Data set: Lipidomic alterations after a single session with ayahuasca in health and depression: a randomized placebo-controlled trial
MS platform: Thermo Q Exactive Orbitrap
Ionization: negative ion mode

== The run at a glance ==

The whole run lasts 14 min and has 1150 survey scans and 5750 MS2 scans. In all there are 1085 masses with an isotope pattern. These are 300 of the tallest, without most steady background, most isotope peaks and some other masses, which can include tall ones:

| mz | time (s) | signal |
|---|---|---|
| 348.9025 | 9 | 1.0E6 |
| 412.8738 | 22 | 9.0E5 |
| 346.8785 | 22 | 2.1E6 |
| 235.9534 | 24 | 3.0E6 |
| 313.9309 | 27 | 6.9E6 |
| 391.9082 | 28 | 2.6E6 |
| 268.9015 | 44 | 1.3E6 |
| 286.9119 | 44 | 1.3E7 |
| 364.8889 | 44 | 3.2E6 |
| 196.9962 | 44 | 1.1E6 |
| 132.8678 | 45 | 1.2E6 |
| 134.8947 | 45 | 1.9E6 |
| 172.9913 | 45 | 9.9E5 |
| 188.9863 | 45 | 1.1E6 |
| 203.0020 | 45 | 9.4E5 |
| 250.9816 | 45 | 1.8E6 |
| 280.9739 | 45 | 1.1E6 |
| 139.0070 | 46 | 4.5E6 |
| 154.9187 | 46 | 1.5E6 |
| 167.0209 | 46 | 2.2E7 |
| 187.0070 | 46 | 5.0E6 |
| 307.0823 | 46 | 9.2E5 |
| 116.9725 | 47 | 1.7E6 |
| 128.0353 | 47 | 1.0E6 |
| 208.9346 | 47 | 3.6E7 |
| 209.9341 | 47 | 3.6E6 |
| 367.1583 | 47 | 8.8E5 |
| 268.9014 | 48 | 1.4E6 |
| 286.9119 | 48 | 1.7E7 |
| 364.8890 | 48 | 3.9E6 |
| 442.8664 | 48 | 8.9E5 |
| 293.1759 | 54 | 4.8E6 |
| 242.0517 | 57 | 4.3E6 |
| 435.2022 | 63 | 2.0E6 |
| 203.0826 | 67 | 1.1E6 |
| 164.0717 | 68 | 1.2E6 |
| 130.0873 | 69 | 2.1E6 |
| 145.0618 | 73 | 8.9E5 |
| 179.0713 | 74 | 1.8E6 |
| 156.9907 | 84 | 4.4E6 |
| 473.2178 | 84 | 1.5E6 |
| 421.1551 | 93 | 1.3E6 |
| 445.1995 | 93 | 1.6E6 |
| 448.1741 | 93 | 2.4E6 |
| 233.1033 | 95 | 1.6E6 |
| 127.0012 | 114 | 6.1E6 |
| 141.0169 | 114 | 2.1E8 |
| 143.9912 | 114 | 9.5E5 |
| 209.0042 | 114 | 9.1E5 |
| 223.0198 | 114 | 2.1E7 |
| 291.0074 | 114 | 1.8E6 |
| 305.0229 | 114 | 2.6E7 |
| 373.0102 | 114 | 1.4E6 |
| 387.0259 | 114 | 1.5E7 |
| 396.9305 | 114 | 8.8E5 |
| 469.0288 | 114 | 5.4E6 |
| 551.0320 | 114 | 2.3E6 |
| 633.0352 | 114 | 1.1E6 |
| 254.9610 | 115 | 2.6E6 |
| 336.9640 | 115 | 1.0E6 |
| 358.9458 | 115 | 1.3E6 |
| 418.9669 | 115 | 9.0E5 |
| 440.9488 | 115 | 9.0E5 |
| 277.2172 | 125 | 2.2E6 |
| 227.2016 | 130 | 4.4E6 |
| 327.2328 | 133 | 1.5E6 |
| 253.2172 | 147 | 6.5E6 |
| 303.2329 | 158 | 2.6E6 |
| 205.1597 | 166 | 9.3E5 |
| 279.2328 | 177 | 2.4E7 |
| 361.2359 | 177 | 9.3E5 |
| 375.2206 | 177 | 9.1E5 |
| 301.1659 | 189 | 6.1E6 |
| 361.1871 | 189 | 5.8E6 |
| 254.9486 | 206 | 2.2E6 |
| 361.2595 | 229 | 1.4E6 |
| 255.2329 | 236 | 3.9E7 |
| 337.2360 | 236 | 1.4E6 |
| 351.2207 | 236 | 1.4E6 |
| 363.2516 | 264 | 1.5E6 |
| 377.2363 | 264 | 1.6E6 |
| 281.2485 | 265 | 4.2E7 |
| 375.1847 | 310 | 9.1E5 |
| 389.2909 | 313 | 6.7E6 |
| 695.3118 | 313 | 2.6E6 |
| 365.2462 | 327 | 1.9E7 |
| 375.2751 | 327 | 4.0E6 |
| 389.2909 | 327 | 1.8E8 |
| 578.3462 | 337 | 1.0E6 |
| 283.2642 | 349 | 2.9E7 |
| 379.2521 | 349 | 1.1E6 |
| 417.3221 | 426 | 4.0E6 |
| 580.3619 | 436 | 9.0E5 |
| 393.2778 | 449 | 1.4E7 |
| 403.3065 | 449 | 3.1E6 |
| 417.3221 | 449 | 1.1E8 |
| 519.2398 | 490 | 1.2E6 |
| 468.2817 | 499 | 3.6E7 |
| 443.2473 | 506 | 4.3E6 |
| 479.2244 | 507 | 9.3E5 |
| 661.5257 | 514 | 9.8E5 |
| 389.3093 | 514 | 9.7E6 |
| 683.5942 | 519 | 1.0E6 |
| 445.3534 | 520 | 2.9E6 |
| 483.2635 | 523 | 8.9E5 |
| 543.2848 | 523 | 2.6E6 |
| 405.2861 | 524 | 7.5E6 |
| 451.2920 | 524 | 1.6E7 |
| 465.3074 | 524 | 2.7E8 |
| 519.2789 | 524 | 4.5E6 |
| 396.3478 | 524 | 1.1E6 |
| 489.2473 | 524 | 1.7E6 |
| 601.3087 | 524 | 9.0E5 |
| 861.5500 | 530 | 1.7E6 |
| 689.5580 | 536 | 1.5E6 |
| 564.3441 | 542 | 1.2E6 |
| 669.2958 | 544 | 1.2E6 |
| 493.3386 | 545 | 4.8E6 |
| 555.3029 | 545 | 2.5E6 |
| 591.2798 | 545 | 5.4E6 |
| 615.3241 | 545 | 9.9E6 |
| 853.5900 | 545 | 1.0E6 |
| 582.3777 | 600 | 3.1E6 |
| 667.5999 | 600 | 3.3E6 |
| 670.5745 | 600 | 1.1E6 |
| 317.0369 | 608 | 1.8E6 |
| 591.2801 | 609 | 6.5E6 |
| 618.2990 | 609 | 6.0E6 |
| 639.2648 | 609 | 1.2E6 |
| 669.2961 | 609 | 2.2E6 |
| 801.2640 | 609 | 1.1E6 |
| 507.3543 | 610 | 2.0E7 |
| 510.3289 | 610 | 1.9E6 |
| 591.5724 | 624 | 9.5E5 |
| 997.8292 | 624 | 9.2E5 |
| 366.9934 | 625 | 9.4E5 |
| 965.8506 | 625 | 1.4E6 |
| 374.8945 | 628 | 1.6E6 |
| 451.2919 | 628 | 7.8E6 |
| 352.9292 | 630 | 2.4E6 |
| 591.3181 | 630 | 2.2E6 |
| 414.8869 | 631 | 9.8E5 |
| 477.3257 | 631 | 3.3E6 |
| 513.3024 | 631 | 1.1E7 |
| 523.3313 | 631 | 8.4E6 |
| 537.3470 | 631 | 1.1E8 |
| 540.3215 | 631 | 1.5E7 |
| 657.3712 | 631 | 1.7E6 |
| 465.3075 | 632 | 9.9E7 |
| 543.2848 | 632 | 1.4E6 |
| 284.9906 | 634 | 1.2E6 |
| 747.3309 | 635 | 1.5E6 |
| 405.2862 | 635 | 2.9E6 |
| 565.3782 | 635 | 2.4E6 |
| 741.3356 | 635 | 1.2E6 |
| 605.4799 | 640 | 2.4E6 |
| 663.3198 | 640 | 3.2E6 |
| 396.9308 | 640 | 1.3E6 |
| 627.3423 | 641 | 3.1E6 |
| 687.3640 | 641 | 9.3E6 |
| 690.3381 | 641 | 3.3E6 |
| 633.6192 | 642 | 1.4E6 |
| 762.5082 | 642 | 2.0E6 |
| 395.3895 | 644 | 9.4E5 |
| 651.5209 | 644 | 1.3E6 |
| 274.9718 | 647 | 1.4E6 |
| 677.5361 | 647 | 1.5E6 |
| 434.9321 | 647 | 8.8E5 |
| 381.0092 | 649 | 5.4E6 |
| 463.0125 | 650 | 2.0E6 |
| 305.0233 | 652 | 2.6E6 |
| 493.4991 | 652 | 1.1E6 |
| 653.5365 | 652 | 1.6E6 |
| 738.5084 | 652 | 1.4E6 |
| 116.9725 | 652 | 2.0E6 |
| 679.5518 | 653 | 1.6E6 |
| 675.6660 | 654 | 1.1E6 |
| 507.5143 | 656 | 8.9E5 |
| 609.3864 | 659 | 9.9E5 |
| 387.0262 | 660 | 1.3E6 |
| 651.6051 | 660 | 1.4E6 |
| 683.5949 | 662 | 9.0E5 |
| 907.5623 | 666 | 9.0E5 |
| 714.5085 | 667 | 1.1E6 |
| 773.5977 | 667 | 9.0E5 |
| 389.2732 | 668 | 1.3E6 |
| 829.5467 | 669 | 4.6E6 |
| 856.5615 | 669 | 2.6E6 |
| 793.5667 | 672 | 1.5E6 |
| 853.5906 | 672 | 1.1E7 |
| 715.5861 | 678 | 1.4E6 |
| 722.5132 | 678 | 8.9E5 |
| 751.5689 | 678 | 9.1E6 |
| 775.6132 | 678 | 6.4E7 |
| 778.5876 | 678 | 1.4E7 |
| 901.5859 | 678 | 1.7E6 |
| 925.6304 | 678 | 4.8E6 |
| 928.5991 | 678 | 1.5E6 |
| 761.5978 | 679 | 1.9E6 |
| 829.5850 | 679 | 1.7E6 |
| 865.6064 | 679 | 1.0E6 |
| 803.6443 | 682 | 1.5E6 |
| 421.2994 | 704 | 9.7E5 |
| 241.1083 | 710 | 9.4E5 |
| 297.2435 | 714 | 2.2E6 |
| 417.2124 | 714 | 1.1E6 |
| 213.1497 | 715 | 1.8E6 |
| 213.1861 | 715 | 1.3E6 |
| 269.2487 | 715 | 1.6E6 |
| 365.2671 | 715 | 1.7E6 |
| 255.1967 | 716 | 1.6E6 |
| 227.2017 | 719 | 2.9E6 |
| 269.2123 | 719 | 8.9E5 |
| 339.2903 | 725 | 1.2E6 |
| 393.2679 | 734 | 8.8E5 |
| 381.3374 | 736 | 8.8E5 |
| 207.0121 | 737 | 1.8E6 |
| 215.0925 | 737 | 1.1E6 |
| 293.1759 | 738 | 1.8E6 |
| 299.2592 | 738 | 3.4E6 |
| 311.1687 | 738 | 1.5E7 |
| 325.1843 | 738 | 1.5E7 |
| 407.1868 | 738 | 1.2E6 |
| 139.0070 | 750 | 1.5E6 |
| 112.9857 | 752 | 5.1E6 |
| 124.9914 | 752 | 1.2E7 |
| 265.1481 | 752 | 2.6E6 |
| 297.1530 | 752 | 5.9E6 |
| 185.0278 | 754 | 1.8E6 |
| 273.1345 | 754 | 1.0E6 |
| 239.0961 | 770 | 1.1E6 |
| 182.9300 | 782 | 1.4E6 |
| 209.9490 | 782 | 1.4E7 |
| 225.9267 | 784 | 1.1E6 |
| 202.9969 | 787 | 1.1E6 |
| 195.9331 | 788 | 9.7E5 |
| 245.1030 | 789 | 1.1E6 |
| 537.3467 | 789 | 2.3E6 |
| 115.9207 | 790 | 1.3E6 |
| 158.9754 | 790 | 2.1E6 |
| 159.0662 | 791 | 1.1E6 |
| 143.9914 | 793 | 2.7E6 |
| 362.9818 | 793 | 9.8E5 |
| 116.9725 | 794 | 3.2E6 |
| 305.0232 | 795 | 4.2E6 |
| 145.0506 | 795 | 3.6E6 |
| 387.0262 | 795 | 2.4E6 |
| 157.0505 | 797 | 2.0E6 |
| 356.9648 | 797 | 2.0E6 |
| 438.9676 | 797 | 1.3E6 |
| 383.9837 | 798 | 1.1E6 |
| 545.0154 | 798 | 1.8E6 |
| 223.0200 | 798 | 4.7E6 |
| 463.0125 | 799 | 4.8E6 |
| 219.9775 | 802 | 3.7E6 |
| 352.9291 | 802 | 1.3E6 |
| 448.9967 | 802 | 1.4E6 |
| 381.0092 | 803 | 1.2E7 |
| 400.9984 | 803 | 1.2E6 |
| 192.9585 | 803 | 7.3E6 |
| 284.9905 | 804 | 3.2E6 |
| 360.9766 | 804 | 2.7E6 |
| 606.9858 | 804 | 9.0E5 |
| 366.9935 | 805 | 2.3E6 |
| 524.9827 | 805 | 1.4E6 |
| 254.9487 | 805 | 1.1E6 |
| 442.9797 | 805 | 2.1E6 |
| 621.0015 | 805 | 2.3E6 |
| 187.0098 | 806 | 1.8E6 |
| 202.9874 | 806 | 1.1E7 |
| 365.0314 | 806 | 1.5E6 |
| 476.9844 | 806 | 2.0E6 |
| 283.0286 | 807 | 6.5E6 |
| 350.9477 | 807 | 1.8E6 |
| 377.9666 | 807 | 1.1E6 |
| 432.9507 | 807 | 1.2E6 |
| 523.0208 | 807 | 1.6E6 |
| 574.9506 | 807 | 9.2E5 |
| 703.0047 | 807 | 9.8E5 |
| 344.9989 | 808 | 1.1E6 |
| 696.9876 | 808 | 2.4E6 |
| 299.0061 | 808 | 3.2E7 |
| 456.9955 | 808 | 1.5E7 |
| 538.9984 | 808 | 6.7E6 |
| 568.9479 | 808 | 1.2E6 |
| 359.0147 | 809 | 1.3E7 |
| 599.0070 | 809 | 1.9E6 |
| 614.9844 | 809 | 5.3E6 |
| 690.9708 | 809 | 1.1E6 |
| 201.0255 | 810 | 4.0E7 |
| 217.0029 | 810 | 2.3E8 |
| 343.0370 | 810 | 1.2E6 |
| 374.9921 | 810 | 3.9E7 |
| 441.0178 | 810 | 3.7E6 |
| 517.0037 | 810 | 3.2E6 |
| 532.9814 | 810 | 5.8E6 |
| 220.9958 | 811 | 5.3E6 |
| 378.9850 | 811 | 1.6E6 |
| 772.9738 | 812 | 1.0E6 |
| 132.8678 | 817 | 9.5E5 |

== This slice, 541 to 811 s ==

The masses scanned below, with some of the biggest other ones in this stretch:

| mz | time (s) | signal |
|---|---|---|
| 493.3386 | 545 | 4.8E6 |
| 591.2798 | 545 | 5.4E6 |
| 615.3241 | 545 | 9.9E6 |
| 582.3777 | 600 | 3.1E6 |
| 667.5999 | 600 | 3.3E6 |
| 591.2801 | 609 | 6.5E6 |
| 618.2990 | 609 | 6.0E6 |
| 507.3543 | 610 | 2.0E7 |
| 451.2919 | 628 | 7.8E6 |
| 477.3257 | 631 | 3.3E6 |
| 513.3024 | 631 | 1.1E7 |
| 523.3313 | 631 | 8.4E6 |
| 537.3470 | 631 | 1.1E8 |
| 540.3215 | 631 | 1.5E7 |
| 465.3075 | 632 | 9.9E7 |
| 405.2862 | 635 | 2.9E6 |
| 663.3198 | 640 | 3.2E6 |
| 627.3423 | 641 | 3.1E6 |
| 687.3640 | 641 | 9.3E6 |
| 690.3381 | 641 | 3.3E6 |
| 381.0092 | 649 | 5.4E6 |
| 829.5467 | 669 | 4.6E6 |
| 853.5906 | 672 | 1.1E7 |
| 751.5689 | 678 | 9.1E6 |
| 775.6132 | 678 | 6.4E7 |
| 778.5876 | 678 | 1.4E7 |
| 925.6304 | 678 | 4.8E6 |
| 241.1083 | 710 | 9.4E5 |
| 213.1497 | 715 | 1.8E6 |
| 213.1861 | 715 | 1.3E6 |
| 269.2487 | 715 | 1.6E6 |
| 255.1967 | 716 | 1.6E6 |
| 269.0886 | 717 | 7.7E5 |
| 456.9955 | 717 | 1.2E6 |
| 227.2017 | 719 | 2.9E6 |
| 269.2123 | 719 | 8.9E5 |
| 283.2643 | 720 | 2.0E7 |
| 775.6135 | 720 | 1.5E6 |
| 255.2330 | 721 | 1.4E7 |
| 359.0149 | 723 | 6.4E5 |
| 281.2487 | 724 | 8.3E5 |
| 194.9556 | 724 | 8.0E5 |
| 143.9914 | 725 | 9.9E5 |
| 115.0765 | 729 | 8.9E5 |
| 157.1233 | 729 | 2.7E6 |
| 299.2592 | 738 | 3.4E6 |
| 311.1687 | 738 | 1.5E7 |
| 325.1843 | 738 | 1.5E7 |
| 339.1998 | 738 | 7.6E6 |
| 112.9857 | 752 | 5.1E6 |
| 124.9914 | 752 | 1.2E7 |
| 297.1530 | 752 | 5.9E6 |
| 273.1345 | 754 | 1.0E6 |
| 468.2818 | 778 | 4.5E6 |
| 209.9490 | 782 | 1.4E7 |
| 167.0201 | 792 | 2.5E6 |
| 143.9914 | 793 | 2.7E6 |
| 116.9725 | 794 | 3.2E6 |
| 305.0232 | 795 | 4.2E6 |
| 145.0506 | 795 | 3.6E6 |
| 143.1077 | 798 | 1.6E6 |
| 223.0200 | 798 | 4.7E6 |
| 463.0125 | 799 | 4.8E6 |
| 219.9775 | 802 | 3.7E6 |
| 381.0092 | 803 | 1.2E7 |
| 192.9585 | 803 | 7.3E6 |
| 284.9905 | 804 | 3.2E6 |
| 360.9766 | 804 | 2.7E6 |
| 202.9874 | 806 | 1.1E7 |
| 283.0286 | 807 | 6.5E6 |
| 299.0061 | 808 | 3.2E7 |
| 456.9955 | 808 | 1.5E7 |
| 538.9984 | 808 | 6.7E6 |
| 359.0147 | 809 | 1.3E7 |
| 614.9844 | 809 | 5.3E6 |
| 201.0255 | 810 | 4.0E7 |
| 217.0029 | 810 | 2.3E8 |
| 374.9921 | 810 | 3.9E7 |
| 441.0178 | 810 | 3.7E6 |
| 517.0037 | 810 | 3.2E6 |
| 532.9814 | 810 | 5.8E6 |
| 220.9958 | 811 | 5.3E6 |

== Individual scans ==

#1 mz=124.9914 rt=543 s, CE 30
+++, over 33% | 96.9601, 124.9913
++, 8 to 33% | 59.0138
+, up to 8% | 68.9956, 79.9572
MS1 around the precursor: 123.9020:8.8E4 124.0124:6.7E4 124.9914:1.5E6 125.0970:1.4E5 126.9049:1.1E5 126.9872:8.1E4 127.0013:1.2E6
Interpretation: Likely Ethyl sulfate, CCOS(=O)(=O)O (C2H6O4S, [M-H]-). Confidence 0.88. Likely class: Organic sulfuric acids and derivatives.
Chance of each structure for C2H6O4S [M-H]-: Ethyl sulfate, CCOS(=O)(=O)O: 0.88 | not listed: 0.12
Peak assignments: 124.9913 C2H5O4S- precursor | 96.9601 HO4S- hydrogen sulfate | 59.0138 C2H3O2- (loss of H2O2S)

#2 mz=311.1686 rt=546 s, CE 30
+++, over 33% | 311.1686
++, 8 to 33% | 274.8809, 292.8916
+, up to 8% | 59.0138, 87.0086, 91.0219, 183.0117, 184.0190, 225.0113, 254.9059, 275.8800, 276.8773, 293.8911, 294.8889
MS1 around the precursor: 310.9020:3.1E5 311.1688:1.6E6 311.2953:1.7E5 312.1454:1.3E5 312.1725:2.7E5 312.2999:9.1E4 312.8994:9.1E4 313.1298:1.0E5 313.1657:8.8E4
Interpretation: Likely formula C17H28O3S ([M-H]-, ion C17H27O3S-).

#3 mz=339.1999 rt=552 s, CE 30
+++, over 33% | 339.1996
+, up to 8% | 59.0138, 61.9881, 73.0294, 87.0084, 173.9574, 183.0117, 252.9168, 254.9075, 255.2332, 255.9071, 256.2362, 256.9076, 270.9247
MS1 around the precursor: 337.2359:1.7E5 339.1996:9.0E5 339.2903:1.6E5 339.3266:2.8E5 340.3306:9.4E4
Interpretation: Tentative composition C19H31O3S-.

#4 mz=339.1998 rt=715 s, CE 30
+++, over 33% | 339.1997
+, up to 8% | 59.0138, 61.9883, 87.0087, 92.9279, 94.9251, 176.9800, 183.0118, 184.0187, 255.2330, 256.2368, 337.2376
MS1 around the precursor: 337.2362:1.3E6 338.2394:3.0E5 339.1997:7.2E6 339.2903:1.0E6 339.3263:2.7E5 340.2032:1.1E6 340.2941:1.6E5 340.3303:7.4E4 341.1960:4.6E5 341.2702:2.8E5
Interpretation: Reads as magnesium adduct ion (MgC15H32O5Na-). Confidence 0.66.

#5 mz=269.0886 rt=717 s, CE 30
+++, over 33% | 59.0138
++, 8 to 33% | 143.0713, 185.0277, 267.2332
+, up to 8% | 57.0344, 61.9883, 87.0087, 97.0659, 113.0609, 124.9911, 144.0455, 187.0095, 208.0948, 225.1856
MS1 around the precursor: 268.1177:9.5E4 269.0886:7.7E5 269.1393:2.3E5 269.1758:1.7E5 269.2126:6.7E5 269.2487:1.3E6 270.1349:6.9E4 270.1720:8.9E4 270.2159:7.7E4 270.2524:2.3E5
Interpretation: Formula candidates: C9H17O9-, score 0.31; C10H21O4S2-, score 0.10. By mass alone: 87.0087 C3H3O3-, 59.0138 C2H3O2-, 57.0344 C3H5O-. The spectrum may be mixed.

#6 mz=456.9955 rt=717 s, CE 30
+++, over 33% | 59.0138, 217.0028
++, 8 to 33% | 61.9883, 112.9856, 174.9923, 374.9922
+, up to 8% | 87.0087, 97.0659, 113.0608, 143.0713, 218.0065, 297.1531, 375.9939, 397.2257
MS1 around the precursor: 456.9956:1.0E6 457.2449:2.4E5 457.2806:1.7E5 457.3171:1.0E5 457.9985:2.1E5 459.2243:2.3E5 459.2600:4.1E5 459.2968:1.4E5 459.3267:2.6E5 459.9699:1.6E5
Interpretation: Reads as metal adduct ion. Confidence 0.57.

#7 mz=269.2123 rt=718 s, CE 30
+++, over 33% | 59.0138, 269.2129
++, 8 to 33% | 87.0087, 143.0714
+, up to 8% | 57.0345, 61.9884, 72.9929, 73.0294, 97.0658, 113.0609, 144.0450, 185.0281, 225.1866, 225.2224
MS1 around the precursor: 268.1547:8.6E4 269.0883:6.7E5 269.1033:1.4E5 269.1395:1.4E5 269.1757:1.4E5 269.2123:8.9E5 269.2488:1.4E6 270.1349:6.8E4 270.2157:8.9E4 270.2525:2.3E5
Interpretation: Tentative composition C16H29O3-. Confidence 0.75. The spectrum may be mixed.
Peak assignments: 269.2129 C16H29O3- precursor | 225.2224 C15H29O- (loss of CO2) | 225.1866 C14H25O2- (loss of C2H4O) | 143.0714 C7H11O3- | 113.0609 C6H9O2- | 97.0658 C6H9O- | 87.0087 C3H3O3- | 73.0294 C3H5O2- | 72.9929 C2HO3- | 59.0138 C2H3O2- | 57.0345 C3H5O-

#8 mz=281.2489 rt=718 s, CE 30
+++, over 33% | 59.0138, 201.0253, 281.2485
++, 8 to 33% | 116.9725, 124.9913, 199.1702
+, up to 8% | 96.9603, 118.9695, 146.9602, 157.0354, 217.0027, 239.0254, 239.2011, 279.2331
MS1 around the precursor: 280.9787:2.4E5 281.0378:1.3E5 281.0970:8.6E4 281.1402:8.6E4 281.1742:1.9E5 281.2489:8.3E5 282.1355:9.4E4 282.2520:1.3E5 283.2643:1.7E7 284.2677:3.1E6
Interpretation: Likely formula C18H34O2 ([M-H]-, ion C18H33O2-). Much of the strong signal is not assigned to this ion.

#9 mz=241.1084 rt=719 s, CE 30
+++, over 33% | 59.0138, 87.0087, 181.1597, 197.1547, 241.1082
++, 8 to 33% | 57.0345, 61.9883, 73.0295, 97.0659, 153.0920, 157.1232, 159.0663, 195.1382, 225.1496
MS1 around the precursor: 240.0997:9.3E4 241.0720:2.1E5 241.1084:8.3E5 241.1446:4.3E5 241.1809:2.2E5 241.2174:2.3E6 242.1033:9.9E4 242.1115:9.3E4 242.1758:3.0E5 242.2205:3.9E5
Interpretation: Tentative composition C12H17O5-. Confidence 0.81. The spectrum may be mixed.
Peak assignments: 241.1082 C12H17O5- precursor | 159.0663 C7H11O4- (loss of C5H6O) | 157.1232 C9H17O2- (loss of C3O3) | 153.0920 C9H13O2- (loss of C3H4O3) | 97.0659 C6H9O- | 87.0087 C3H3O3- | 73.0295 C3H5O2- | 59.0138 C2H3O2- | 57.0345 C3H5O-

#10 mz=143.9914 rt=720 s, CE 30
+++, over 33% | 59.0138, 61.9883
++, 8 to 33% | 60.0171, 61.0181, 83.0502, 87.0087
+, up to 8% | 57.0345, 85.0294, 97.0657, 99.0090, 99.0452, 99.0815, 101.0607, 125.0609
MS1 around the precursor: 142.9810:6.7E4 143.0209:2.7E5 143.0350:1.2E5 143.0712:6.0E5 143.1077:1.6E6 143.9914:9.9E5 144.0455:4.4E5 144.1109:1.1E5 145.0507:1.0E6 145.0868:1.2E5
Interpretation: Reads as salt cluster ion (C2H3NO5Na-). Confidence 0.97.

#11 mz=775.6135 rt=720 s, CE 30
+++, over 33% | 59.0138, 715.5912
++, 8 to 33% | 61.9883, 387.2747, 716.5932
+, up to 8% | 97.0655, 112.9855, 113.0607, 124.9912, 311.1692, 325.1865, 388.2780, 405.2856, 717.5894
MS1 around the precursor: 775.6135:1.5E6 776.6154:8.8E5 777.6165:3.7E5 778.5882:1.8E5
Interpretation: Mass differences fit C2H4O2 to 715.5912. By mass alone: 59.0138 C2H3O2-.

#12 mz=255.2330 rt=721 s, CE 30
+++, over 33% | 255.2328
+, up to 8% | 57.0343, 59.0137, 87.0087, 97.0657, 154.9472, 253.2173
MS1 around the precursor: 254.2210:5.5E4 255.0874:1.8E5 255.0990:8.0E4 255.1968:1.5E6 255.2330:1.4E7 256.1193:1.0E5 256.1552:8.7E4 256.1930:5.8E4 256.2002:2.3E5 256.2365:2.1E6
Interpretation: The ion is C16H31O2-.

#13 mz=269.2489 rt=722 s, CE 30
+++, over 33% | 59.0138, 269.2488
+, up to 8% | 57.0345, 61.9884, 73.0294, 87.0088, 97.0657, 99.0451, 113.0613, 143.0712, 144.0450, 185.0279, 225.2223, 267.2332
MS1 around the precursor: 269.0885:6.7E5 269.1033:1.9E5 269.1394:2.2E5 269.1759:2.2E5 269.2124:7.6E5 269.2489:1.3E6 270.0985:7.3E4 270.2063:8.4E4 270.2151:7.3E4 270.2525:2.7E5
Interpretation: Likely formula C17H34O2 ([M-H]-, ion C17H33O2-). Confidence 0.88. The spectrum may be mixed.
Chance of each structure for C17H34O2 [M-H]-: Isopropyl myristate, CCCCCCCCCCCCCC(=O)OC(C)C: 0.08 | Pentadecyl acetate, CCCCCCCCCCCCCCCOC(C)=O: 0.03 | not listed: 0.89
Peak assignments: 269.2488 C17H33O2- precursor | 225.2223 C15H29O- (loss of C2H4O) | 113.0613 C6H9O2- | 99.0451 C5H7O2- | 97.0657 C6H9O- | 73.0294 C3H5O2- | 59.0138 C2H3O2- | 57.0345 C3H5O-

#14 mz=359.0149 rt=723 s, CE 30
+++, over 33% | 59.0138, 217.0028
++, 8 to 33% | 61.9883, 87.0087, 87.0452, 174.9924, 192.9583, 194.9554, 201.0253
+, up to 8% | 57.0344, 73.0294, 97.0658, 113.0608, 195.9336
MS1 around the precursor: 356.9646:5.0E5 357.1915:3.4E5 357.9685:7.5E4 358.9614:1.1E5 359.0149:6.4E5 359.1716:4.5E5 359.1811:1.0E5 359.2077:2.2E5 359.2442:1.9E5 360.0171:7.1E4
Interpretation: By mass alone: 113.0608 C6H9O2-, 97.0658 C6H9O-, 87.0452 C4H7O2-, 87.0087 C3H3O3-, 73.0294 C3H5O2-, 59.0138 C2H3O2-, 57.0344 C3H5O-. The spectrum may be mixed.

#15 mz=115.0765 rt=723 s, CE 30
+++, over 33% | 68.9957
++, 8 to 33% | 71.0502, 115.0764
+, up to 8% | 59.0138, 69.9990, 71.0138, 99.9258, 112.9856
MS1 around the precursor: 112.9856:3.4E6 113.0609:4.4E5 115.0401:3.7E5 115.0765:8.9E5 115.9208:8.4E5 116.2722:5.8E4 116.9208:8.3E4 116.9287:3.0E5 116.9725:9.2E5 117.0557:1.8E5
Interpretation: Likely formula C6H12O2 ([M-H]-, ion C6H11O2-). Much of the strong signal is not assigned to this ion.

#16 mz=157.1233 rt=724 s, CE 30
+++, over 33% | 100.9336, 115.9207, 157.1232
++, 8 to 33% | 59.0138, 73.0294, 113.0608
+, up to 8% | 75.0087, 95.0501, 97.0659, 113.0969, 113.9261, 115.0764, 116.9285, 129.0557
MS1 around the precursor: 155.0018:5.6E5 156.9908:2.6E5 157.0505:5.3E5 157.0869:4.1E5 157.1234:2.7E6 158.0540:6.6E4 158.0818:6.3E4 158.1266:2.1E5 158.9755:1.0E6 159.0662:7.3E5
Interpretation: Likely formula C9H18O2 ([M-H]-, ion C9H17O2-).

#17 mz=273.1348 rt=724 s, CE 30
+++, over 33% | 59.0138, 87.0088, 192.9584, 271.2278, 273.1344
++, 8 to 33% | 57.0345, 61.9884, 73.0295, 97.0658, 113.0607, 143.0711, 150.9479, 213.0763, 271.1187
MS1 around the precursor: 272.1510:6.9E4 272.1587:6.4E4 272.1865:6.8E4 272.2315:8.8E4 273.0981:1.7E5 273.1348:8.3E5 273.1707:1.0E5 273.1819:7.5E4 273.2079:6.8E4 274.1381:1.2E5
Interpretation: Tentative composition C13H21O6-. The call may need more than this one scan. Confidence 0.57.
Peak assignments: 273.1344 C13H21O6- precursor | 213.0763 C10H13O5- (loss of C3H8O) | 143.0711 C7H11O3- | 113.0607 C6H9O2- | 97.0658 C6H9O- | 87.0088 C3H3O3- | 73.0295 C3H5O2- | 59.0138 C2H3O2- | 57.0345 C3H5O-

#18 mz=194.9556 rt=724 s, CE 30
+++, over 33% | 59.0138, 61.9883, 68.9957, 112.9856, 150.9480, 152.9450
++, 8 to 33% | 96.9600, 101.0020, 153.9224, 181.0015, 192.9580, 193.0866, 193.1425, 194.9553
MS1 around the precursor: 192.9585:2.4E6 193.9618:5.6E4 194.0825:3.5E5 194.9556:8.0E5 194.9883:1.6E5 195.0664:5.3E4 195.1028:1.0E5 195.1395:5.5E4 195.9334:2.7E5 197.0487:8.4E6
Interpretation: Mass differences fit C2H2O to 152.9450.

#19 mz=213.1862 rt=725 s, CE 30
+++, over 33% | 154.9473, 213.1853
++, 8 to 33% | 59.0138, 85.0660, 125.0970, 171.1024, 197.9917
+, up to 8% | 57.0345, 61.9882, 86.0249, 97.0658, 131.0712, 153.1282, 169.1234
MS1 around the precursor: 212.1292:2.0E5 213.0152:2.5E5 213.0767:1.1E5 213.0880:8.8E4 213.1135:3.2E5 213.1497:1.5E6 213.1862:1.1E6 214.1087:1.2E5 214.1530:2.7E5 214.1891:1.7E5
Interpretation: The ion is C13H25O2-. The spectrum may be mixed.

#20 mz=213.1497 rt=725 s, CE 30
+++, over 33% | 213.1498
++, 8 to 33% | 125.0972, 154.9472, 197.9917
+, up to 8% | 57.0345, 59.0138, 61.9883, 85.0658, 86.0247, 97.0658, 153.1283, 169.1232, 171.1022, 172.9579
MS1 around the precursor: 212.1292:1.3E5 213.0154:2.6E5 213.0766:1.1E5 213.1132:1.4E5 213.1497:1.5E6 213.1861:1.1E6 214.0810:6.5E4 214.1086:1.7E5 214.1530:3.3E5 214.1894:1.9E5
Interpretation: Tentative composition C12H21O3-. Confidence 0.58. The spectrum may be mixed.
Peak assignments: 213.1498 C12H21O3- precursor | 171.1022 C9H15O3- (loss of C3H6) | 169.1232 C10H17O2- (loss of C2H4O) | 153.1283 C10H17O- (loss of C2H4O2) | 125.0972 C8H13O- (loss of C4H8O2) | 97.0658 C6H9O- | 85.0658 C5H9O- | 59.0138 C2H3O2- | 57.0345 C3H5O-

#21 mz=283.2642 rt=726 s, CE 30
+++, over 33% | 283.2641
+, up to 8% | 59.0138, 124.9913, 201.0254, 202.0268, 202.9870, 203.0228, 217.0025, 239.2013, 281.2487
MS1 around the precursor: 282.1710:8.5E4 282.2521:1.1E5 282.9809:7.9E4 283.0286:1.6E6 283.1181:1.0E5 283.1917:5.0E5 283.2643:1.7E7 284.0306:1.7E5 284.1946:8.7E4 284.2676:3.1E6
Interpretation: Likely formula C18H36O2 ([M-H]-, ion C18H35O2-).

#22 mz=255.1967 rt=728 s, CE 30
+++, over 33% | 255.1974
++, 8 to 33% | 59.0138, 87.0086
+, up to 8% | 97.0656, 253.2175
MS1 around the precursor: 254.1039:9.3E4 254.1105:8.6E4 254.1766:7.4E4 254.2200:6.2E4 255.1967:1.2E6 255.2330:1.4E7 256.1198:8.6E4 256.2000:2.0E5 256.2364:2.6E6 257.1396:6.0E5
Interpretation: Tentative composition C15H27O3-. Confidence 0.68. The spectrum may be mixed.
Peak assignments: 255.1974 C15H27O3- precursor | 97.0656 C6H9O- | 87.0086 C3H3O3- | 59.0138 C2H3O2-

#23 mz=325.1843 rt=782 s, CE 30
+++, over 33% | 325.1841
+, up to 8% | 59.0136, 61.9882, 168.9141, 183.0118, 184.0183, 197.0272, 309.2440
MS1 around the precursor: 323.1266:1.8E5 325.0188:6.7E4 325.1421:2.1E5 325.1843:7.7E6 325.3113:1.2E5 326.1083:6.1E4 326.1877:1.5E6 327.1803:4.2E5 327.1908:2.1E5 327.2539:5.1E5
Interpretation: The ion is C18H29O3S-. Confidence 1.00.
Peak assignments: 325.1841 C18H29O3S- precursor | 197.0272 C9H9O3S- | 183.0118 C8H7O3S- | 59.0136 C2H3O2-

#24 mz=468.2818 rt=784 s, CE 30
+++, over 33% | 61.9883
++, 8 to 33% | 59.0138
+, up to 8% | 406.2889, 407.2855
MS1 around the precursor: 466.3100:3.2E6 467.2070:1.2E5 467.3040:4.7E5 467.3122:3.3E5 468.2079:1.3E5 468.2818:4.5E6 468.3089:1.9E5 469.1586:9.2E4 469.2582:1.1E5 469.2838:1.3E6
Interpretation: Precursor ion composition C21H42NO10-; no structure assigned.
Peak assignments: 59.0138 C2H3O2-

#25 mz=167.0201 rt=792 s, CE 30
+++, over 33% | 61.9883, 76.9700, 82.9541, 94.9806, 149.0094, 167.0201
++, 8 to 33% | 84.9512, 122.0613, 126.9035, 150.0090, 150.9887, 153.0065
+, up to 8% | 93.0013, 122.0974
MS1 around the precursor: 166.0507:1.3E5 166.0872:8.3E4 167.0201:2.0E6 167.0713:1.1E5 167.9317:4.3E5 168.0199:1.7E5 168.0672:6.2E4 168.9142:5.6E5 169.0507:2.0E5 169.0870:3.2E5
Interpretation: Reads as magnesium adduct ion (MgC3H10NO3Cl-). Confidence 0.72.

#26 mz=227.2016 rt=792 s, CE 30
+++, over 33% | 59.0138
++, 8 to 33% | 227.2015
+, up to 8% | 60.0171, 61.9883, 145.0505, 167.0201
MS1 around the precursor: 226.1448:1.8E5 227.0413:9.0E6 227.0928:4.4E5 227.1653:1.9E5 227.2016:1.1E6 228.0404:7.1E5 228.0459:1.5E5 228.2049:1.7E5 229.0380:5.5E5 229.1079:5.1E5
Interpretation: Likely formula C14H28O2 ([M-H]-, ion C14H27O2-). Confidence 0.98. Likely class: Fatty Acyls.
Chance of each structure for C14H28O2 [M-H]-: Dodecyl acetate, CCCCCCCCCCCCOC(C)=O: 0.45 | not listed: 0.55
Peak assignments: 227.2015 C14H27O2- precursor | 59.0138 C2H3O2-

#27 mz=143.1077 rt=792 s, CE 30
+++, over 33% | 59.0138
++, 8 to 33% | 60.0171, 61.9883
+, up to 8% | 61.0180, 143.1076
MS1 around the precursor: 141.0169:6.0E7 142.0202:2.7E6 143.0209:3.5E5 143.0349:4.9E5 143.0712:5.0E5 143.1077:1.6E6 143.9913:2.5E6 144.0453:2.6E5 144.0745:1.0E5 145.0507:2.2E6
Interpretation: The ion is C8H15O2-. Confidence 0.99.
Peak assignments: 143.1076 C8H15O2- precursor | 59.0138 C2H3O2- (loss of C6H12)

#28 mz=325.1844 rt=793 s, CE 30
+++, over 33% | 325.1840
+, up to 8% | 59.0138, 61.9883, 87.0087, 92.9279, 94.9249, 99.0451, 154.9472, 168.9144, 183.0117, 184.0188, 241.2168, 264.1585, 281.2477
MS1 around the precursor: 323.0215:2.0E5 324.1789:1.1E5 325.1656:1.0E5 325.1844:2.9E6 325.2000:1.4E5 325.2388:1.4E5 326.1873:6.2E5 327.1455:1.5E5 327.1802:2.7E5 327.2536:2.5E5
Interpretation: The ion is C18H29O3S-. Confidence 0.94. Likely class: Benzene and substituted derivatives.
Peak assignments: 325.1840 C18H29O3S- precursor | 183.0117 C8H7O3S- | 99.0451 C5H7O2- | 87.0087 C3H3O3- | 59.0138 C2H3O2-

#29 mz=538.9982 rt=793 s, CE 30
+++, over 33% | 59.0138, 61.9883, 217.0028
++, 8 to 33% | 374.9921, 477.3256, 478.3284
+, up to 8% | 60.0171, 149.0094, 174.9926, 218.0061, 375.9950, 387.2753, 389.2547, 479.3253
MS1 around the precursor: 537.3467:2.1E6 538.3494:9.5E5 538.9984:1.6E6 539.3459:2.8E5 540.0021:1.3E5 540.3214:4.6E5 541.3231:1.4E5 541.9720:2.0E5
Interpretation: By mass alone: 59.0138 C2H3O2-.

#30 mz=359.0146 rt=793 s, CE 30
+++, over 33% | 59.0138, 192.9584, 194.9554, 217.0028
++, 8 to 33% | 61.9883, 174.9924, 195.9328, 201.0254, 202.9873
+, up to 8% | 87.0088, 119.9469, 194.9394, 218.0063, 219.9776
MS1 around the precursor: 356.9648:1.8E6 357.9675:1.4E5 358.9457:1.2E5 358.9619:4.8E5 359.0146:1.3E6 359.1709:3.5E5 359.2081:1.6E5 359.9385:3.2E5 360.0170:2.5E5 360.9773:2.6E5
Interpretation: By mass alone: 87.0088 C3H3O3-, 59.0138 C2H3O2-.

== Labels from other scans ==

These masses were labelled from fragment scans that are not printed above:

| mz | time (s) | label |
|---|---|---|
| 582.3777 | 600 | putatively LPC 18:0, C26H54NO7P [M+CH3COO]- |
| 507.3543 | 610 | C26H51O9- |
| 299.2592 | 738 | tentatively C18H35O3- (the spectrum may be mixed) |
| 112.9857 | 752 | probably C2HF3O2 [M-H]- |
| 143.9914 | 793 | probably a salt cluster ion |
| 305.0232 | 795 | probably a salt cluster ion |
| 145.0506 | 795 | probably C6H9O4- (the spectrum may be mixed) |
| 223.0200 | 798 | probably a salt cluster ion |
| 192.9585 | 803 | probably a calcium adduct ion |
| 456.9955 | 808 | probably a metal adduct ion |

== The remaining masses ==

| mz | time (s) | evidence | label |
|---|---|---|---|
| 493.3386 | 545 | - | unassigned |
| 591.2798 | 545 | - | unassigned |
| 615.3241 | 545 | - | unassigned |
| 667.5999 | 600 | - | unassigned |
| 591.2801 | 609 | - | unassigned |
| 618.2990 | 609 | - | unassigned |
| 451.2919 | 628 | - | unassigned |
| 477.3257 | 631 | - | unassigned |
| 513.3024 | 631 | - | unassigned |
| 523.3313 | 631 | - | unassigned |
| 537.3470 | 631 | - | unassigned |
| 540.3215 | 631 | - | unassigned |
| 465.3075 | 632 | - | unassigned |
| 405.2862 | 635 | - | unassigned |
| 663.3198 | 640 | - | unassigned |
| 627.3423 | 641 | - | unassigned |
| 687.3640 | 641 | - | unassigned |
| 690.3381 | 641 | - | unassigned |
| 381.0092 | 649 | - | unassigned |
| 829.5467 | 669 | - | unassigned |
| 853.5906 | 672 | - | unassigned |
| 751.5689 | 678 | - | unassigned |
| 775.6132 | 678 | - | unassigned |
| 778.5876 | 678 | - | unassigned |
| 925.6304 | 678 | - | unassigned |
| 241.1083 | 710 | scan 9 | tentatively C12H17O5- (the spectrum may be mixed) |
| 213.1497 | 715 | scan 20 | tentatively C12H21O3- (the spectrum may be mixed) |
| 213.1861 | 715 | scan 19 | probably C13H25O2- (the spectrum may be mixed) |
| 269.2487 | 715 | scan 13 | probably C17H34O2 [M-H]- (the spectrum may be mixed) |
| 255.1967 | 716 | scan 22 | tentatively C15H27O3- (the spectrum may be mixed) |
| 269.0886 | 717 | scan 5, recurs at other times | unassigned (perhaps background, or a peak's tail) |
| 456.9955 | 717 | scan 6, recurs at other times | probably a metal adduct ion (perhaps background, or a peak's tail) |
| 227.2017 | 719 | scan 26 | probably C14H28O2 [M-H]- |
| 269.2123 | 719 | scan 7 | tentatively C16H29O3- (the spectrum may be mixed) |
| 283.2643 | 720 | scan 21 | probably C18H36O2 [M-H]- |
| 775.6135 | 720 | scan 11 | unassigned |
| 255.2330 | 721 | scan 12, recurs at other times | probably C16H31O2- (perhaps background, or a peak's tail) |
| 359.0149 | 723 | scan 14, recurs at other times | unassigned (perhaps background, or a peak's tail) |
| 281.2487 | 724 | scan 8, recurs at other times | probably C18H34O2 [M-H]- (the spectrum may be mixed) (perhaps background, or a peak's tail) |
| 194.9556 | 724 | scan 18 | unassigned |
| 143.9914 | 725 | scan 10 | probably a salt cluster ion |
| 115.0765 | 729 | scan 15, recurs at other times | probably C6H12O2 [M-H]- (the spectrum may be mixed) (perhaps background, or a peak's tail) |
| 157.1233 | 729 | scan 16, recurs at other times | probably C9H18O2 [M-H]- (perhaps background, or a peak's tail) |
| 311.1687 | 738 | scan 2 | probably C17H28O3S [M-H]- |
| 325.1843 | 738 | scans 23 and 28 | C18H29O3S- |
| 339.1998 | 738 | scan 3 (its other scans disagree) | tentatively C19H31O3S- |
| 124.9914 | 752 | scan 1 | likely Ethyl sulfate, C2H6O4S [M-H]- |
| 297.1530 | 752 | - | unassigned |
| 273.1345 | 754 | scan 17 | tentatively C13H21O6- |
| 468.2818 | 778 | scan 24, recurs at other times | C21H42NO10- (perhaps background, or a peak's tail) |
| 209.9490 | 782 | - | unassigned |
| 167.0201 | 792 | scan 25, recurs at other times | probably a magnesium adduct ion (perhaps background, or a peak's tail) |
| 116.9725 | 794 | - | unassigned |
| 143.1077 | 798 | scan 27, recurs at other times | C8H15O2- (perhaps background, or a peak's tail) |
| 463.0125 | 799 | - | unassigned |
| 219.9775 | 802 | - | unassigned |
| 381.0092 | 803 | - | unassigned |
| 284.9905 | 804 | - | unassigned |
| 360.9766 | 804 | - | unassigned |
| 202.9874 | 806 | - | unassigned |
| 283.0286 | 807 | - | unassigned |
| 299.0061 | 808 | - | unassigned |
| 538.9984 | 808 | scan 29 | unassigned |
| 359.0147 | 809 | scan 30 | unassigned |
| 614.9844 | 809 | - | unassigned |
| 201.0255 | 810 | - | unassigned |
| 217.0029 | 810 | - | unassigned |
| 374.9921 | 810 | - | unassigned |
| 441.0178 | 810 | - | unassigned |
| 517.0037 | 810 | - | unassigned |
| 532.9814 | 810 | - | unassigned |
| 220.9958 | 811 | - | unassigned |